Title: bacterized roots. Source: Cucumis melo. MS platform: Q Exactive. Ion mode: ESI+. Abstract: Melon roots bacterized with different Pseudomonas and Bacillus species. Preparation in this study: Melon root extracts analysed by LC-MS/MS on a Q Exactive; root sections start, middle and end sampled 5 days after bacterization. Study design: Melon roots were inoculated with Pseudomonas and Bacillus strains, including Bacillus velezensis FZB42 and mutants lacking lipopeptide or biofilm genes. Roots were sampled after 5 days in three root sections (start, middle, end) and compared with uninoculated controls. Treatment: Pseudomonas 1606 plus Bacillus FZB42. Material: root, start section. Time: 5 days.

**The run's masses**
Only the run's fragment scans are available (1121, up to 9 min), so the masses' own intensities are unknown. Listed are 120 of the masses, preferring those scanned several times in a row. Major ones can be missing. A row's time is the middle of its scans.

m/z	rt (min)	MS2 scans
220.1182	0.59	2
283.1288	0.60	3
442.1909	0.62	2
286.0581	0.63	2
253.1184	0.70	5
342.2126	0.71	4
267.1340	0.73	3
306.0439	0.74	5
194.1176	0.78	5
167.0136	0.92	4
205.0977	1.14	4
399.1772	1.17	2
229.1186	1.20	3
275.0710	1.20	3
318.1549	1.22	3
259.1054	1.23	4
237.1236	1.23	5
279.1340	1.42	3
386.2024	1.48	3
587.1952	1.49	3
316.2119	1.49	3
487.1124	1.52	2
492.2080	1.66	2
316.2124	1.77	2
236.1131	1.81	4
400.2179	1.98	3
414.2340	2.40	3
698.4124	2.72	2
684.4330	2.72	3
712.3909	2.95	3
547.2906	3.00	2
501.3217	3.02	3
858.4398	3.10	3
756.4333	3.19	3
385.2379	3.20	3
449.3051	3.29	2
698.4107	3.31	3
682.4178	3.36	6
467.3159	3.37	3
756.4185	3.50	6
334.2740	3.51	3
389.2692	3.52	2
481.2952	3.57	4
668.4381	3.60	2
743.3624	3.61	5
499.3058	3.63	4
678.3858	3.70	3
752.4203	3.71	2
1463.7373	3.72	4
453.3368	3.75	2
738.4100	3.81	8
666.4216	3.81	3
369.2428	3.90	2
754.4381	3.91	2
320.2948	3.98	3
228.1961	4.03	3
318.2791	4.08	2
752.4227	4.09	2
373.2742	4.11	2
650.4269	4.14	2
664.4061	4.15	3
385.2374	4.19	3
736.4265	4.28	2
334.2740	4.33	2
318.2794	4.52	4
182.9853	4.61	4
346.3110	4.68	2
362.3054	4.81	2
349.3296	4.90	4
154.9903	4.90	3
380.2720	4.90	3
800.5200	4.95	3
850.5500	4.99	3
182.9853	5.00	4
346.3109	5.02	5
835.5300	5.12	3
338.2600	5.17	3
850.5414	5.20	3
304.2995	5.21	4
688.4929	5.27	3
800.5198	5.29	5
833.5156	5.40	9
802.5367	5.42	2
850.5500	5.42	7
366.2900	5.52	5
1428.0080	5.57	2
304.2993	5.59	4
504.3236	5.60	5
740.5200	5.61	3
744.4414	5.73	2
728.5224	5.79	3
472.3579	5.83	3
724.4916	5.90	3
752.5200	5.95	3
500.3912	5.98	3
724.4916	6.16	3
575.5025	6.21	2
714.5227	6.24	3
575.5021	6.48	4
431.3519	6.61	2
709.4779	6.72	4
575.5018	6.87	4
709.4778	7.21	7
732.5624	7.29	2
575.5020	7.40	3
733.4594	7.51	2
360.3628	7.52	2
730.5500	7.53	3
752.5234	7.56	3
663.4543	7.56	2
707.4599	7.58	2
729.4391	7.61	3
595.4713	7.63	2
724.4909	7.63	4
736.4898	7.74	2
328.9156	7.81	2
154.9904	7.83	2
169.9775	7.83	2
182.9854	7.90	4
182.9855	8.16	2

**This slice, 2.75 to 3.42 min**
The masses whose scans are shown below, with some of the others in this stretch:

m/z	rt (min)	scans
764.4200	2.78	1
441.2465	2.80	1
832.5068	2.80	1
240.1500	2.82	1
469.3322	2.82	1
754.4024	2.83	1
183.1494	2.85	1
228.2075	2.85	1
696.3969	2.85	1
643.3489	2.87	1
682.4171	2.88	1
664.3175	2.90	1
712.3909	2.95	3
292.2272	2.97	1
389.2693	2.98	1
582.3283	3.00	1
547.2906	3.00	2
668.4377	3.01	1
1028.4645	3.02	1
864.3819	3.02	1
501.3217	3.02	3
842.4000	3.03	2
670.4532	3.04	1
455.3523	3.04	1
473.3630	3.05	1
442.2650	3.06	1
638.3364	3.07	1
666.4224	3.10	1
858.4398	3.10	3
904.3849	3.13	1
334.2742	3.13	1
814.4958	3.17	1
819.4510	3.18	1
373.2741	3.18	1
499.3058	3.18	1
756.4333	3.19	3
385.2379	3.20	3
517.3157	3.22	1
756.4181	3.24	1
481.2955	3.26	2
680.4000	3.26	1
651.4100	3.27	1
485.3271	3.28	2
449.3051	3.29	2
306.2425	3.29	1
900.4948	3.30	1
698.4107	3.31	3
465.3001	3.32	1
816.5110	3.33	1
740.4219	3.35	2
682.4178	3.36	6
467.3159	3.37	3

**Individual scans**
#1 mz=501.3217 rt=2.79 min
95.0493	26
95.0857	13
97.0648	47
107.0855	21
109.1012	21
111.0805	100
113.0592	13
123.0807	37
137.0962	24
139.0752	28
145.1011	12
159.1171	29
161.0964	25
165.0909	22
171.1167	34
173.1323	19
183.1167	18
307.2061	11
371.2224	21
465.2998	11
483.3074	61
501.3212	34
Tentatively Cucurbitacin F, CC(C)(O)C=CC(=O)C(C)(O)C1C(O)CC2(C)C3CC=C4C(CC(O)C(O)C4(C)C)C3(C)C(=O)CC12C or a related isomer (C30H46O7, [M+H-H2O]+). (p = 0.51). Class: Steroids and steroid derivatives.
Peak assignments: m/z 95.0493 C6H7O+; m/z 95.0857 C7H11+; m/z 97.0648 C6H9O+; m/z 107.0855 C8H11+; m/z 109.1012 C8H13+; m/z 111.0805 C7H11O+; m/z 113.0592 C6H9O2+; m/z 123.0807 C8H11O+; m/z 137.0962 C9H13O+; m/z 139.0752 C8H11O2+; m/z 145.1011 C11H13+; m/z 159.1171 C12H15+; m/z 161.0964 C11H13O+; m/z 165.0909 C10H13O2+; m/z 171.1167 C13H15+; m/z 173.1323 C13H17+; m/z 183.1167 C14H15+; m/z 307.2061 C22H27O+; m/z 371.2224 C23H31O4+; m/z 465.2998 C30H41O4+ loss of 2 H2O; m/z 501.3212 C30H45O6+ precursor
Structure candidates, most likely first: 0.25 Cucurbitacin F, CC(C)(O)C=CC(=O)C(C)(O)C1C(O)CC2(C)C3CC=C4C(CC(O)C(O)C4(C)C)C3(C)C(=O)CC12C as [M+H-H2O]+; 0.07 CC(C)C=CC(=O)C(C)(O)C1C(O)CC2(C)C3CC=C4C(CC(O)C(=O)C4(C)C)C3(C)C(=O)CC12C as [M+H]+; 0.06 CC(C)(O)C=CC(=O)C(C)(O)C1C(O)CC2(C)C3CC=C4C(CCC(O)C4(C)C)C3(CO)C(=O)CC12C as [M+H-H2O]+; 0.05 11-Deoxocucurbitacin I, CC(C)(O)C=CC(=O)C(C)(O)C1C(O)CC2(C)C3CC=C4C(C=C(O)C(=O)C4(C)C)C3(C)CCC12C as [M+H]+; 0.03 CC(C)(O)C=CC(=O)C(C)(O)C1C(O)CC2(C)C3CC=C4C(C=CC(O)C4(C)C)C3(C)C(=O)CC12C as [M+H]+ (in silico); 0.54 other

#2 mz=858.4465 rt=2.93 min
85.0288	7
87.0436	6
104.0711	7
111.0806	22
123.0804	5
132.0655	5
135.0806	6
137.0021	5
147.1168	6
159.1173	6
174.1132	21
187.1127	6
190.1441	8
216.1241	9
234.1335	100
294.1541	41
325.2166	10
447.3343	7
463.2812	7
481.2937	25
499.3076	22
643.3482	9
Ion formula probably C42H68NO17+. A better scan would help confirm this. (p = 0.89).
Peak assignments: m/z 85.0288 C4H5O2+; m/z 87.0436 C4H7O2+; m/z 104.0711 C4H10NO2+; m/z 111.0806 C7H11O+; m/z 123.0804 C8H11O+; m/z 132.0655 C5H10NO3+; m/z 135.0806 C9H11O+; m/z 147.1168 C11H15+; m/z 159.1173 C12H15+; m/z 174.1132 C8H16NO3+; m/z 187.1127 C13H15O+; m/z 190.1441 C9H20NO3+; m/z 234.1335 C10H20NO5+; m/z 294.1541 C12H24NO7+; m/z 325.2166 C22H29O2+; m/z 481.2937 C30H41O5+

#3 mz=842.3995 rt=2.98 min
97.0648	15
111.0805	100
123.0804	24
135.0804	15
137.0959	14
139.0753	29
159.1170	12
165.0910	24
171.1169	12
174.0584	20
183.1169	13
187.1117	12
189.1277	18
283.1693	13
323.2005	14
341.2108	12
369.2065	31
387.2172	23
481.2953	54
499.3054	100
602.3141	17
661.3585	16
Ion formula probably C41H64NO15S+. (p = 0.69).
Peak assignments: m/z 97.0648 C6H9O+; m/z 111.0805 C7H11O+; m/z 123.0804 C8H11O+; m/z 135.0804 C9H11O+; m/z 137.0959 C9H13O+; m/z 139.0753 C8H11O2+; m/z 159.1170 C12H15+; m/z 165.0910 C10H13O2+; m/z 171.1169 C13H15+; m/z 174.0584 C7H12NO2S+; m/z 183.1169 C14H15+; m/z 187.1117 C13H15O+; m/z 189.1277 C13H17O+; m/z 283.1693 C19H23O2+; m/z 323.2005 C22H27O2+; m/z 341.2108 C22H29O3+; m/z 369.2065 C23H29O4+; m/z 387.2172 C23H31O5+; m/z 481.2953 C30H41O5+; m/z 499.3054 C30H43O6+; m/z 602.3141 C33H48NO7S+

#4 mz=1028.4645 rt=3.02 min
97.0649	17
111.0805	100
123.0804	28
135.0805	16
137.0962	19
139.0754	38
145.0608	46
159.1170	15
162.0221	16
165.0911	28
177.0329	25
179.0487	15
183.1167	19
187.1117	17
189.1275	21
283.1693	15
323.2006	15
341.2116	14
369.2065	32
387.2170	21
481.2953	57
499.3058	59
C48H74N3O19S+; most likely C48H73N3O19S as [M+H]+. No structure assigned. (p = 0.73).
Peak assignments: m/z 97.0649 C6H9O+; m/z 111.0805 C7H11O+; m/z 123.0804 C8H11O+; m/z 135.0805 C9H11O+; m/z 137.0962 C9H13O+; m/z 139.0754 C8H11O2+; m/z 145.0608 C5H9N2O3+; m/z 159.1170 C12H15+; m/z 162.0221 C5H8NO3S+; m/z 165.0911 C10H13O2+; m/z 183.1167 C14H15+; m/z 187.1117 C13H15O+; m/z 189.1275 C13H17O+

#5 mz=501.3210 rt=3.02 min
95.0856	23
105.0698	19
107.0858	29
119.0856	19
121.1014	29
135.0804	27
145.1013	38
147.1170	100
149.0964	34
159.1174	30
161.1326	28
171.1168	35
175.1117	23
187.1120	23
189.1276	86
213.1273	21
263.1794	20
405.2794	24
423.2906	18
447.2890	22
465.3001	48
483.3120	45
The ion is C30H45O6+. (p = 1.00).
Peak assignments: m/z 95.0856 C7H11+; m/z 105.0698 C8H9+; m/z 107.0858 C8H11+; m/z 119.0856 C9H11+; m/z 135.0804 C9H11O+; m/z 145.1013 C11H13+; m/z 147.1170 C11H15+; m/z 149.0964 C10H13O+; m/z 159.1174 C12H15+; m/z 161.1326 C12H17+; m/z 171.1168 C13H15+; m/z 175.1117 C12H15O+; m/z 187.1120 C13H15O+; m/z 189.1276 C13H17O+; m/z 213.1273 C15H17O+; m/z 263.1794 C20H23+; m/z 405.2794 C28H37O2+; m/z 423.2906 C28H39O3+ loss of C2H6O3; m/z 447.2890 C30H39O3+ loss of 3 H2O; m/z 465.3001 C30H41O4+ loss of 2 H2O; m/z 483.3120 C30H43O5+ loss of H2O

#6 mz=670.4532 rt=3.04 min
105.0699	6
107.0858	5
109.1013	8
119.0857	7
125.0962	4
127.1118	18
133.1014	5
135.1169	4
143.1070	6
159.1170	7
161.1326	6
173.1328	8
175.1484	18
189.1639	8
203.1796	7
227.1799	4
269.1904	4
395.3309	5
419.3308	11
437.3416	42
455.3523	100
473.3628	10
C36H64NO10+; most likely C36H60O10 as [M+NH4]+. No structure assigned. Some main peaks are unassigned, so the spectrum may be mixed.

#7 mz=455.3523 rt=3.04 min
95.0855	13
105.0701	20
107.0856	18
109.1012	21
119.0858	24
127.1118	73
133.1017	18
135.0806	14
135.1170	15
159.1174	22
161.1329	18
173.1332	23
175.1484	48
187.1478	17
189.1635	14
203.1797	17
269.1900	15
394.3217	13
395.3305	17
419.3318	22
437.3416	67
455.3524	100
The ion is best explained as C30H47O3+.
Peak assignments: m/z 95.0855 C7H11+; m/z 105.0701 C8H9+; m/z 107.0856 C8H11+; m/z 109.1012 C8H13+; m/z 119.0858 C9H11+; m/z 127.1118 C8H15O+; m/z 133.1017 C10H13+; m/z 135.0806 C9H11O+; m/z 135.1170 C10H15+; m/z 159.1174 C12H15+; m/z 161.1329 C12H17+; m/z 173.1332 C13H17+; m/z 175.1484 C13H19+; m/z 187.1478 C14H19+; m/z 189.1635 C14H21+; m/z 203.1797 C15H23+; m/z 269.1900 C19H25O+; m/z 394.3217 C28H42O+•; m/z 395.3305 C28H43O+ loss of C2H4O2; m/z 419.3318 C30H43O+ loss of 2 H2O; m/z 437.3416 C30H45O2+ loss of H2O; m/z 455.3524 C30H47O3+ precursor

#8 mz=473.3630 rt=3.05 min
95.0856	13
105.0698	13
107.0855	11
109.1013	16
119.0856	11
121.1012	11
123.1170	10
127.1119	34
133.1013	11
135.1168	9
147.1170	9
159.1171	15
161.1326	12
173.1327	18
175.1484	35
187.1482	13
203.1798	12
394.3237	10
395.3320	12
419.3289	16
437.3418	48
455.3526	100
C30H49O4+; most likely C30H48O4 as [M+H]+. No structure assigned. (p = 0.72).
Peak assignments: m/z 95.0856 C7H11+; m/z 105.0698 C8H9+; m/z 107.0855 C8H11+; m/z 109.1013 C8H13+; m/z 119.0856 C9H11+; m/z 123.1170 C9H15+; m/z 127.1119 C8H15O+; m/z 133.1013 C10H13+; m/z 135.1168 C10H15+; m/z 147.1170 C11H15+; m/z 159.1171 C12H15+; m/z 161.1326 C12H17+; m/z 173.1327 C13H17+; m/z 175.1484 C13H19+; m/z 187.1482 C14H19+; m/z 203.1798 C15H23+; m/z 395.3320 C28H43O+ loss of C2H6O3; m/z 437.3418 C30H45O2+ loss of 2 H2O; m/z 455.3526 C30H47O3+ loss of H2O

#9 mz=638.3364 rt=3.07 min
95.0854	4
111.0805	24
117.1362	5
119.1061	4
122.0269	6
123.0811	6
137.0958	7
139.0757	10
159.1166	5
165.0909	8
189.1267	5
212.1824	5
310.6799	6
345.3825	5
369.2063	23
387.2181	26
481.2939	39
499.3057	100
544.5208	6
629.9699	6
Ion formula probably C33H52NO9S+. A better scan would help confirm this. (p = 0.75).
Peak assignments: m/z 95.0854 C7H11+; m/z 111.0805 C7H11O+; m/z 119.1061 C6H15O2+; m/z 122.0269 C3H8NO2S+; m/z 123.0811 C8H11O+; m/z 137.0958 C9H13O+; m/z 139.0757 C8H11O2+; m/z 159.1166 C12H15+; m/z 165.0909 C10H13O2+; m/z 189.1267 C13H17O+; m/z 369.2063 C23H29O4+; m/z 387.2181 C23H31O5+; m/z 481.2939 C30H41O5+; m/z 499.3057 C30H43O6+

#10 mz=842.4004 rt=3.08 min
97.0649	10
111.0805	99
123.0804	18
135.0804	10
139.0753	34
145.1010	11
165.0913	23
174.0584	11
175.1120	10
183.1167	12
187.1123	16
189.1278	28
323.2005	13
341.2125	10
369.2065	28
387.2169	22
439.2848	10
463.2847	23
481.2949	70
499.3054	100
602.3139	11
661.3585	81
Ion formula probably C41H64NO15S+. (p = 0.69).
Peak assignments: m/z 97.0649 C6H9O+; m/z 111.0805 C7H11O+; m/z 123.0804 C8H11O+; m/z 135.0804 C9H11O+; m/z 139.0753 C8H11O2+; m/z 145.1010 C11H13+; m/z 165.0913 C10H13O2+; m/z 174.0584 C7H12NO2S+; m/z 175.1120 C12H15O+; m/z 183.1167 C14H15+; m/z 187.1123 C13H15O+; m/z 189.1278 C13H17O+; m/z 323.2005 C22H27O2+; m/z 341.2125 C22H29O3+; m/z 369.2065 C23H29O4+; m/z 387.2169 C23H31O5+; m/z 439.2848 C28H39O4+; m/z 463.2847 C30H39O4+; m/z 481.2949 C30H41O5+; m/z 499.3054 C30H43O6+; m/z 602.3139 C33H48NO7S+

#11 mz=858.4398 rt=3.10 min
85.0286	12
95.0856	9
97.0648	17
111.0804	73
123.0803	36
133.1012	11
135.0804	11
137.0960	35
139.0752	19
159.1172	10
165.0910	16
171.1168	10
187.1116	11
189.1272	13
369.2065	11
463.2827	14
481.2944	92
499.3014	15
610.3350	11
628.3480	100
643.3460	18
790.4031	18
Low-mass fragments fit 171.1168 C13H15+, 159.1172 C12H15+, 137.0960 C9H13O+, 135.0804 C9H11O+, 133.1012 C10H13+, 123.0803 C8H11O+, 111.0804 C7H11O+, 97.0648 C6H9O+, 95.0856 C7H11+, 85.0286 C4H5O2+.

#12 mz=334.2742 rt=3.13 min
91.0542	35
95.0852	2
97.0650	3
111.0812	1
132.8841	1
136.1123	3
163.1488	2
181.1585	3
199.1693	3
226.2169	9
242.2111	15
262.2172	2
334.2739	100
The ion is C21H36NO2+. (p = 0.99).
Peak assignments: m/z 91.0542 C7H7+; m/z 95.0852 C7H11+; m/z 97.0650 C6H9O+; m/z 136.1123 C9H14N+; m/z 163.1488 C12H19+; m/z 181.1585 C12H21O+; m/z 199.1693 C12H23O2+; m/z 226.2169 C14H28NO+; m/z 242.2111 C14H28NO2+ loss of C7H8; m/z 262.2172 C17H28NO+ loss of C4H8O; m/z 334.2739 C21H36NO2+ precursor

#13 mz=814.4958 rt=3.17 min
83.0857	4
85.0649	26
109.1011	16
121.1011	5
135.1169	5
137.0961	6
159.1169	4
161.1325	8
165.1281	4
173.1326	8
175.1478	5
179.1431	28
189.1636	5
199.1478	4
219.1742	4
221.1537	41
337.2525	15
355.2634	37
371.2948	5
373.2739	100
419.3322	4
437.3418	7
C42H72NO14+; most likely C42H68O14 as [M+NH4]+. No structure assigned. This ion alone may not settle the call. (p = 0.92).
Peak assignments: m/z 85.0649 C5H9O+; m/z 109.1011 C8H13+; m/z 135.1169 C10H15+; m/z 137.0961 C9H13O+; m/z 159.1169 C12H15+; m/z 161.1325 C12H17+; m/z 165.1281 C11H17O+; m/z 173.1326 C13H17+; m/z 175.1478 C13H19+; m/z 179.1431 C12H19O+; m/z 189.1636 C14H21+; m/z 219.1742 C15H23O+; m/z 221.1537 C14H21O2+; m/z 337.2525 C24H33O+; m/z 355.2634 C24H35O2+; m/z 371.2948 C25H39O2+; m/z 373.2739 C24H37O3+; m/z 419.3322 C30H43O+; m/z 437.3418 C30H45O2+

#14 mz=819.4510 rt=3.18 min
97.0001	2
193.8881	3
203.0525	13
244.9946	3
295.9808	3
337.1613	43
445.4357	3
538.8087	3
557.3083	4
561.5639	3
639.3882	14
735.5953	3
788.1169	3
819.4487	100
Appears at about the same time as scan 13, and together they fit one molecule, C42H68O14, as [M+NH4]+ there and [M+Na]+ here. So this ion is probably C42H68NaO14+.
Peak assignments: m/z 203.0525 C6H12NaO6+; m/z 337.1613 C16H26NaO6+; m/z 557.3083 C30H46NaO8+; m/z 639.3882 C36H56NaO8+; m/z 819.4487 C42H68NaO14+ precursor
Structure candidates for C42H68O14 [M+Na]+, most likely first: 0.09 CC(C)(C=CCC(C)(O)C1CCC2(C)C3CC=C4C(CCC(OC5OC(CO)C(O)C(O)C5O)C4(C)C)C3(C)C(=O)CC12C)OC1OC(CO)C(O)C(O)C1O (in silico); 0.06 CC(=CCCC(C)(O)C1CCC2(C)C3CC=C4C(CCC(OC5OC(CO)C(O)C(O)C5O)C4(C)C)C3(C)C(=O)CC12C)COC1OC(CO)C(O)C(O)C1O; 0.03 Gratioside, CC(C)(OC1OC(CO)C(O)C(O)C1O)C1CCC(C)(C2CCC3(C)C4CC=C5C(CCC(OC6OC(CO)C(O)C(O)C6O)C5(C)C)C4(C)C(=O)CC23C)O1; 0.82 other

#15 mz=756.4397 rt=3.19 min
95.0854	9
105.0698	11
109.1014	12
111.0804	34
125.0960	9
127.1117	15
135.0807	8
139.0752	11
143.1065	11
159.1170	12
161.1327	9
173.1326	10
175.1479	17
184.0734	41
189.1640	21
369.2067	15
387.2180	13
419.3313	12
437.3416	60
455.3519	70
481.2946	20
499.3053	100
Low-mass fragments fit 173.1326 C13H17+, 161.1327 C12H17+, 159.1170 C12H15+, 143.1065 C8H15O2+, 135.0807 C9H11O+, 127.1117 C8H15O+, 125.0960 C8H13O+, 111.0804 C7H11O+, 109.1014 C8H13+, 105.0698 C8H9+, 95.0854 C7H11+.

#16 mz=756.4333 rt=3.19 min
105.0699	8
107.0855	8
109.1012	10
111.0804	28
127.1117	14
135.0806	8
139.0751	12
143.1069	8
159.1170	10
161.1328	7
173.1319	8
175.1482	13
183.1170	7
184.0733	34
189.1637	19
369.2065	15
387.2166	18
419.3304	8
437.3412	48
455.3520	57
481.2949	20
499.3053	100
Candidate ion formulas, none certain: C42H62NO11+ 0.43. Low-mass fragments fit 173.1319 C13H17+, 161.1328 C12H17+, 159.1170 C12H15+, 143.1069 C8H15O2+, 135.0806 C9H11O+, 127.1117 C8H15O+, 111.0804 C7H11O+, 109.1012 C8H13+, 107.0855 C8H11+, 105.0699 C8H9+.

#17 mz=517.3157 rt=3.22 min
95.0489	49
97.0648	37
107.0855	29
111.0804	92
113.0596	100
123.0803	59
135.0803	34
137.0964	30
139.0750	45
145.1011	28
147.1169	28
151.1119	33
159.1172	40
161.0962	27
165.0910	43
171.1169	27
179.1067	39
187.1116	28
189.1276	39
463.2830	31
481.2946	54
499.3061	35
C30H45O7+; most likely C30H44O7 as [M+H]+. No structure assigned. (p = 0.76).
Peak assignments: m/z 95.0489 C6H7O+; m/z 97.0648 C6H9O+; m/z 107.0855 C8H11+; m/z 111.0804 C7H11O+; m/z 113.0596 C6H9O2+; m/z 123.0803 C8H11O+; m/z 135.0803 C9H11O+; m/z 137.0964 C9H13O+; m/z 139.0750 C8H11O2+; m/z 145.1011 C11H13+; m/z 147.1169 C11H15+; m/z 151.1119 C10H15O+; m/z 159.1172 C12H15+; m/z 161.0962 C11H13O+; m/z 165.0910 C10H13O2+; m/z 171.1169 C13H15+; m/z 179.1067 C11H15O2+; m/z 187.1116 C13H15O+; m/z 189.1276 C13H17O+; m/z 463.2830 C30H39O4+ loss of 3 H2O; m/z 481.2946 C30H41O5+ loss of 2 H2O; m/z 499.3061 C30H43O6+ loss of H2O
Structure candidates for C30H44O7 [M+H]+, most likely first: 0.14 Cucurbitacin D, CC(C)(O)C=CC(=O)C(C)(O)C1C(O)CC2(C)C3CC=C4C(CC(O)C(=O)C4(C)C)C3(C)C(=O)CC12C; 0.86 other

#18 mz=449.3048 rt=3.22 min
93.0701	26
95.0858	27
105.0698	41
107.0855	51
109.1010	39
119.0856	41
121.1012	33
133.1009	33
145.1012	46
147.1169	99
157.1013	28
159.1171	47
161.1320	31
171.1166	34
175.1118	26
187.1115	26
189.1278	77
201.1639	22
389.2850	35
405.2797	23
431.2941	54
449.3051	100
The ion is C30H41O3+. (p = 0.99).
Peak assignments: m/z 93.0701 C7H9+; m/z 95.0858 C7H11+; m/z 105.0698 C8H9+; m/z 107.0855 C8H11+; m/z 109.1010 C8H13+; m/z 119.0856 C9H11+; m/z 133.1009 C10H13+; m/z 145.1012 C11H13+; m/z 147.1169 C11H15+; m/z 157.1013 C12H13+; m/z 159.1171 C12H15+; m/z 161.1320 C12H17+; m/z 171.1166 C13H15+; m/z 175.1118 C12H15O+; m/z 187.1115 C13H15O+; m/z 189.1278 C13H17O+; m/z 201.1639 C15H21+; m/z 389.2850 C28H37O+ loss of C2H4O2; m/z 405.2797 C28H37O2+ loss of C2H4O; m/z 431.2941 C30H39O2+ loss of H2O; m/z 449.3051 C30H41O3+ precursor

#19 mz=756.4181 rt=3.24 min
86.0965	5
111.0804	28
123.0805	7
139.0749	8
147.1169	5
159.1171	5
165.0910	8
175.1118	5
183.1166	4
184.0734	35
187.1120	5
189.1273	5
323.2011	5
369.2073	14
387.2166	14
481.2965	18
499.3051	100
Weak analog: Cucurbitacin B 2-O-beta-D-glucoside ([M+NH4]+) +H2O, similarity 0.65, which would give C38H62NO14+. Candidate ion formulas, none certain: C38H62NO14+ 0.53. If C38H62NO14+: peaks explained: 499.3051 C30H43O6+, 387.2166 C23H31O5+, 369.2073 C23H29O4+, 323.2011 C22H27O2+, 189.1273 C13H17O+, 187.1120 C13H15O+, 183.1166 C14H15+, 175.1118 C12H15O+, 165.0910 C10H13O2+, 159.1171 C12H15+, 147.1169 C11H15+, 139.0749 C8H11O2+, 123.0805 C8H11O+, 111.0804 C7H11O+.

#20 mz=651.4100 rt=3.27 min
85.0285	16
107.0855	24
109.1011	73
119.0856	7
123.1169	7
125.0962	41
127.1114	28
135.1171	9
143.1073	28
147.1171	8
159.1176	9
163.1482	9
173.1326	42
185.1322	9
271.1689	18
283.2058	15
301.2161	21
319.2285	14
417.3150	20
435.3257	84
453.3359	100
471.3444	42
The ion is C36H59O10+. (p = 0.98).
Peak assignments: m/z 85.0285 C4H5O2+; m/z 107.0855 C8H11+; m/z 109.1011 C8H13+; m/z 119.0856 C9H11+; m/z 123.1169 C9H15+; m/z 125.0962 C8H13O+; m/z 127.1114 C8H15O+; m/z 135.1171 C10H15+; m/z 143.1073 C8H15O2+; m/z 147.1171 C11H15+; m/z 159.1176 C12H15+; m/z 163.1482 C12H19+; m/z 173.1326 C13H17+; m/z 185.1322 C14H17+; m/z 271.1689 C18H23O2+; m/z 283.2058 C20H27O+; m/z 301.2161 C20H29O2+; m/z 453.3359 C30H45O3+

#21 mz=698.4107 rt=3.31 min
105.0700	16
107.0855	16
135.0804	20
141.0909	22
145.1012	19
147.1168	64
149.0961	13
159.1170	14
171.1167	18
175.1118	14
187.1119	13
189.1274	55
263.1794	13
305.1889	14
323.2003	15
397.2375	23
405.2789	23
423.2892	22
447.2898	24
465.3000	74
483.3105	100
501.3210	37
The ion is C36H60NO12+. (p = 0.99).
Peak assignments: m/z 105.0700 C8H9+; m/z 107.0855 C8H11+; m/z 135.0804 C9H11O+; m/z 141.0909 C8H13O2+; m/z 145.1012 C11H13+; m/z 147.1168 C11H15+; m/z 149.0961 C10H13O+; m/z 159.1170 C12H15+; m/z 171.1167 C13H15+; m/z 175.1118 C12H15O+; m/z 187.1119 C13H15O+; m/z 189.1274 C13H17O+; m/z 263.1794 C20H23+; m/z 305.1889 C22H25O+; m/z 323.2003 C22H27O2+; m/z 501.3210 C30H45O6+

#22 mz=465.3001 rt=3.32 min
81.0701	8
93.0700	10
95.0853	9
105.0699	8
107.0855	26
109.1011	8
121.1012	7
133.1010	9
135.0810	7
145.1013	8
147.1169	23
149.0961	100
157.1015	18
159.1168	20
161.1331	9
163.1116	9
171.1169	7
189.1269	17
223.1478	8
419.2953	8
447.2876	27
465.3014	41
The ion is C30H41O4+. (p = 1.00).
Peak assignments: m/z 81.0701 C6H9+; m/z 93.0700 C7H9+; m/z 95.0853 C7H11+; m/z 105.0699 C8H9+; m/z 107.0855 C8H11+; m/z 109.1011 C8H13+; m/z 133.1010 C10H13+; m/z 135.0810 C9H11O+; m/z 145.1013 C11H13+; m/z 147.1169 C11H15+; m/z 149.0961 C10H13O+; m/z 157.1015 C12H13+; m/z 159.1168 C12H15+; m/z 161.1331 C12H17+; m/z 163.1116 C11H15O+; m/z 171.1169 C13H15+; m/z 189.1269 C13H17O+; m/z 223.1478 C17H19+; m/z 419.2953 C29H39O2+ loss of CH2O2; m/z 447.2876 C30H39O3+ loss of H2O; m/z 465.3014 C30H41O4+ precursor

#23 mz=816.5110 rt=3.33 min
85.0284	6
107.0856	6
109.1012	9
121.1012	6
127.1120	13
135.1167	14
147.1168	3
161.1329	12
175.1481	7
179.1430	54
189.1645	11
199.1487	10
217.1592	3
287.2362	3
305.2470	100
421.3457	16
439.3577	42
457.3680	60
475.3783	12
C42H74NO14+; most likely C42H70O14 as [M+NH4]+. No structure assigned. (p = 0.94).
Peak assignments: m/z 85.0284 C4H5O2+; m/z 107.0856 C8H11+; m/z 109.1012 C8H13+; m/z 127.1120 C8H15O+; m/z 135.1167 C10H15+; m/z 161.1329 C12H17+; m/z 175.1481 C13H19+; m/z 179.1430 C12H19O+; m/z 189.1645 C14H21+; m/z 199.1487 C15H19+; m/z 305.2470 C20H33O2+; m/z 421.3457 C30H45O+; m/z 439.3577 C30H47O2+; m/z 457.3680 C30H49O3+; m/z 475.3783 C30H51O4+
Structure candidates for C42H70O14 [M+NH4]+, most likely first: 0.10 CC(CCC(OC1OC(CO)C(O)C(O)C1OC1OC(CO)C(O)C(O)C1O)C(C)(C)O)C1CCC2(C)C3CC=C4C(CCC(O)C4(C)C)C3(C)C(=O)CC12C; 0.05 CC(CCC(OC1OC(COC2OC(CO)C(O)C(O)C2O)C(O)C(O)C1O)C(C)(C)O)C1CCC2(C)C3CC=C4C(CCC(O)C4(C)C)C3(C)C(=O)CC12C; 0.04 CC(CCC(=O)C(C)(C)O)C1CCC2(C)C3CC=C4C(CCC(OC5OC(COC6OC(CO)C(O)C(O)C6O)C(O)C(O)C5O)C4(C)C)C3(C)C(O)CC12C; 0.81 other

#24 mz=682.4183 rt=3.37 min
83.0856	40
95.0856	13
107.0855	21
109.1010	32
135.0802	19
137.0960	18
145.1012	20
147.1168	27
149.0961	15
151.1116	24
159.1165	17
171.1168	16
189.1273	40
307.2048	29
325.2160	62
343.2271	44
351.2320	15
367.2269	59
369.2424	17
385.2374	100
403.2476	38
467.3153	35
C36H60NO11+; most likely C36H56O11 as [M+NH4]+. No structure assigned. A better scan would help confirm this. (p = 0.92).
Peak assignments: m/z 83.0856 C6H11+; m/z 95.0856 C7H11+; m/z 107.0855 C8H11+; m/z 109.1010 C8H13+; m/z 135.0802 C9H11O+; m/z 137.0960 C9H13O+; m/z 145.1012 C11H13+; m/z 147.1168 C11H15+; m/z 149.0961 C10H13O+; m/z 151.1116 C10H15O+; m/z 159.1165 C12H15+; m/z 171.1168 C13H15+; m/z 189.1273 C13H17O+; m/z 307.2048 C22H27O+; m/z 325.2160 C22H29O2+; m/z 343.2271 C22H31O3+; m/z 351.2320 C24H31O2+; m/z 367.2269 C24H31O3+; m/z 369.2424 C24H33O3+; m/z 385.2374 C24H33O4+; m/z 403.2476 C24H35O5+

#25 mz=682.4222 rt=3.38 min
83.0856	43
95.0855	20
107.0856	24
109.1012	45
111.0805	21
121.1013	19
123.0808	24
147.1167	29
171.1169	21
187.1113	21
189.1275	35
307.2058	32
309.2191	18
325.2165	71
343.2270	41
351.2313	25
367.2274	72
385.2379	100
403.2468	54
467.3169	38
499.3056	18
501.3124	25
Candidate ion formulas, none certain: C42H56N3O5+ 0.09. Low-mass fragments fit 171.1169 C13H15+, 147.1167 C11H15+, 123.0808 C8H11O+, 111.0805 C7H11O+, 109.1012 C8H13+, 107.0856 C8H11+, 95.0855 C7H11+, 83.0856 C6H11+.

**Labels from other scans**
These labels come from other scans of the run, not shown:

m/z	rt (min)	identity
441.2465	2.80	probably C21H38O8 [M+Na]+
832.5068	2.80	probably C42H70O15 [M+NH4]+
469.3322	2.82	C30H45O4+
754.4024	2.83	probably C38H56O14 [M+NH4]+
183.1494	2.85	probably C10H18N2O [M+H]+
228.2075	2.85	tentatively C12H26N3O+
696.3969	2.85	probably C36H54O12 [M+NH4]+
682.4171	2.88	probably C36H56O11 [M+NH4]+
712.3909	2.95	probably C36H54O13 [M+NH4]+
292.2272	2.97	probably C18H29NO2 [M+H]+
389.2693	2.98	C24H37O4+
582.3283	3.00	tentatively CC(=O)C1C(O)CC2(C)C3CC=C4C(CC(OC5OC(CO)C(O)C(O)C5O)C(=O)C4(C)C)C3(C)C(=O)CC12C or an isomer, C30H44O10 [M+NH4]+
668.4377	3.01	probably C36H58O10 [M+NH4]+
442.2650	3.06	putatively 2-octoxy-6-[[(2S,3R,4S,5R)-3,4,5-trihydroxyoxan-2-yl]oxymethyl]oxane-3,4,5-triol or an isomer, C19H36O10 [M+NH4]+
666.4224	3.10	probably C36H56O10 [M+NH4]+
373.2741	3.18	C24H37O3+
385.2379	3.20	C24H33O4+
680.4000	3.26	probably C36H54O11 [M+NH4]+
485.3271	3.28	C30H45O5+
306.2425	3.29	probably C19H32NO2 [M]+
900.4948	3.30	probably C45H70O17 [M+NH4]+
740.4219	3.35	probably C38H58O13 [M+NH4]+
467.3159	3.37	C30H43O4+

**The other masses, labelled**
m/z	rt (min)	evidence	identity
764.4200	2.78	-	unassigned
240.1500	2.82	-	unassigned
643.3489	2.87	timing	probably [M+H-2H2O]+ of the molecule that gives 696.3969 (C36H54O12)
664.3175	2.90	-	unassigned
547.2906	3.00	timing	probably [M+H-H2O]+ of the molecule that gives 582.3283 (C30H44O10)
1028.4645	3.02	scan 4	probably C48H73N3O19S [M+H]+
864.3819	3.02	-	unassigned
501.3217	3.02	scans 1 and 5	tentatively Cucurbitacin F or an isomer, C30H46O7 [M+H-H2O]+
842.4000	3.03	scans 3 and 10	tentatively C41H64NO15S+
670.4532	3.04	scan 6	probably C36H60O10 [M+NH4]+ (the spectrum may be mixed)
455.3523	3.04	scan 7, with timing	probably [M+H-H2O]+ of the molecule that gives 473.3630 (C30H48O4)
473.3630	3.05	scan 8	probably C30H48O4 [M+H]+
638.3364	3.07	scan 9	tentatively C33H52NO9S+
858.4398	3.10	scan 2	tentatively C42H68NO17+
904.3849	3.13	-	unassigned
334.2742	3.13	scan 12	C21H36NO2+
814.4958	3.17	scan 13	probably C42H68O14 [M+NH4]+
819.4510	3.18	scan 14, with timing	probably [M+Na]+ of the molecule that gives 814.4958 (C42H68O14)
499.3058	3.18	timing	probably [M+H-H2O]+ of the molecule that gives 517.3157 (C30H44O7)
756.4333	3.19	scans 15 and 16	unassigned
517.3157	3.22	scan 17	probably C30H44O7 [M+H]+
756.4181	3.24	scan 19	unassigned
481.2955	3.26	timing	probably [M+H-2H2O]+ of the molecule that gives 517.3157 (C30H44O7)
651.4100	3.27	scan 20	C36H59O10+
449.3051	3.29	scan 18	C30H41O3+
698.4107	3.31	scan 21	C36H60NO12+
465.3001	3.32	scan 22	C30H41O4+
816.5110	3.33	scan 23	probably C42H70O14 [M+NH4]+
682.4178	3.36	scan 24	probably C36H56O11 [M+NH4]+

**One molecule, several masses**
- At 2.85 min, 2 masses probably come from one molecule, C36H54O12: 696.3969 [M+NH4]+ and 643.3489 [M+H-2H2O]+.
- At 3.00 min, 2 masses probably come from one molecule, tentatively CC(=O)C1C(O)CC2(C)C3CC=C4C(CC(OC5OC(CO)C(O)C(O)C5O)C(=O)C4(C)C)C3(C)C(=O)CC12C or an isomer (C30H44O10): 582.3283 [M+NH4]+ and 547.2906 [M+H-H2O]+.
- At 3.05 min, 2 masses probably come from one molecule, C30H48O4: 473.3630 [M+H]+ and 455.3523 [M+H-H2O]+.
- At 3.17 min, 2 masses probably come from one molecule, C42H68O14: 814.4958 [M+NH4]+ and 819.4510 [M+Na]+.
- At 3.22 min, 3 masses probably come from one molecule, C30H44O7: 517.3157 [M+H]+, 499.3058 [M+H-H2O]+ and 481.2955 [M+H-2H2O]+.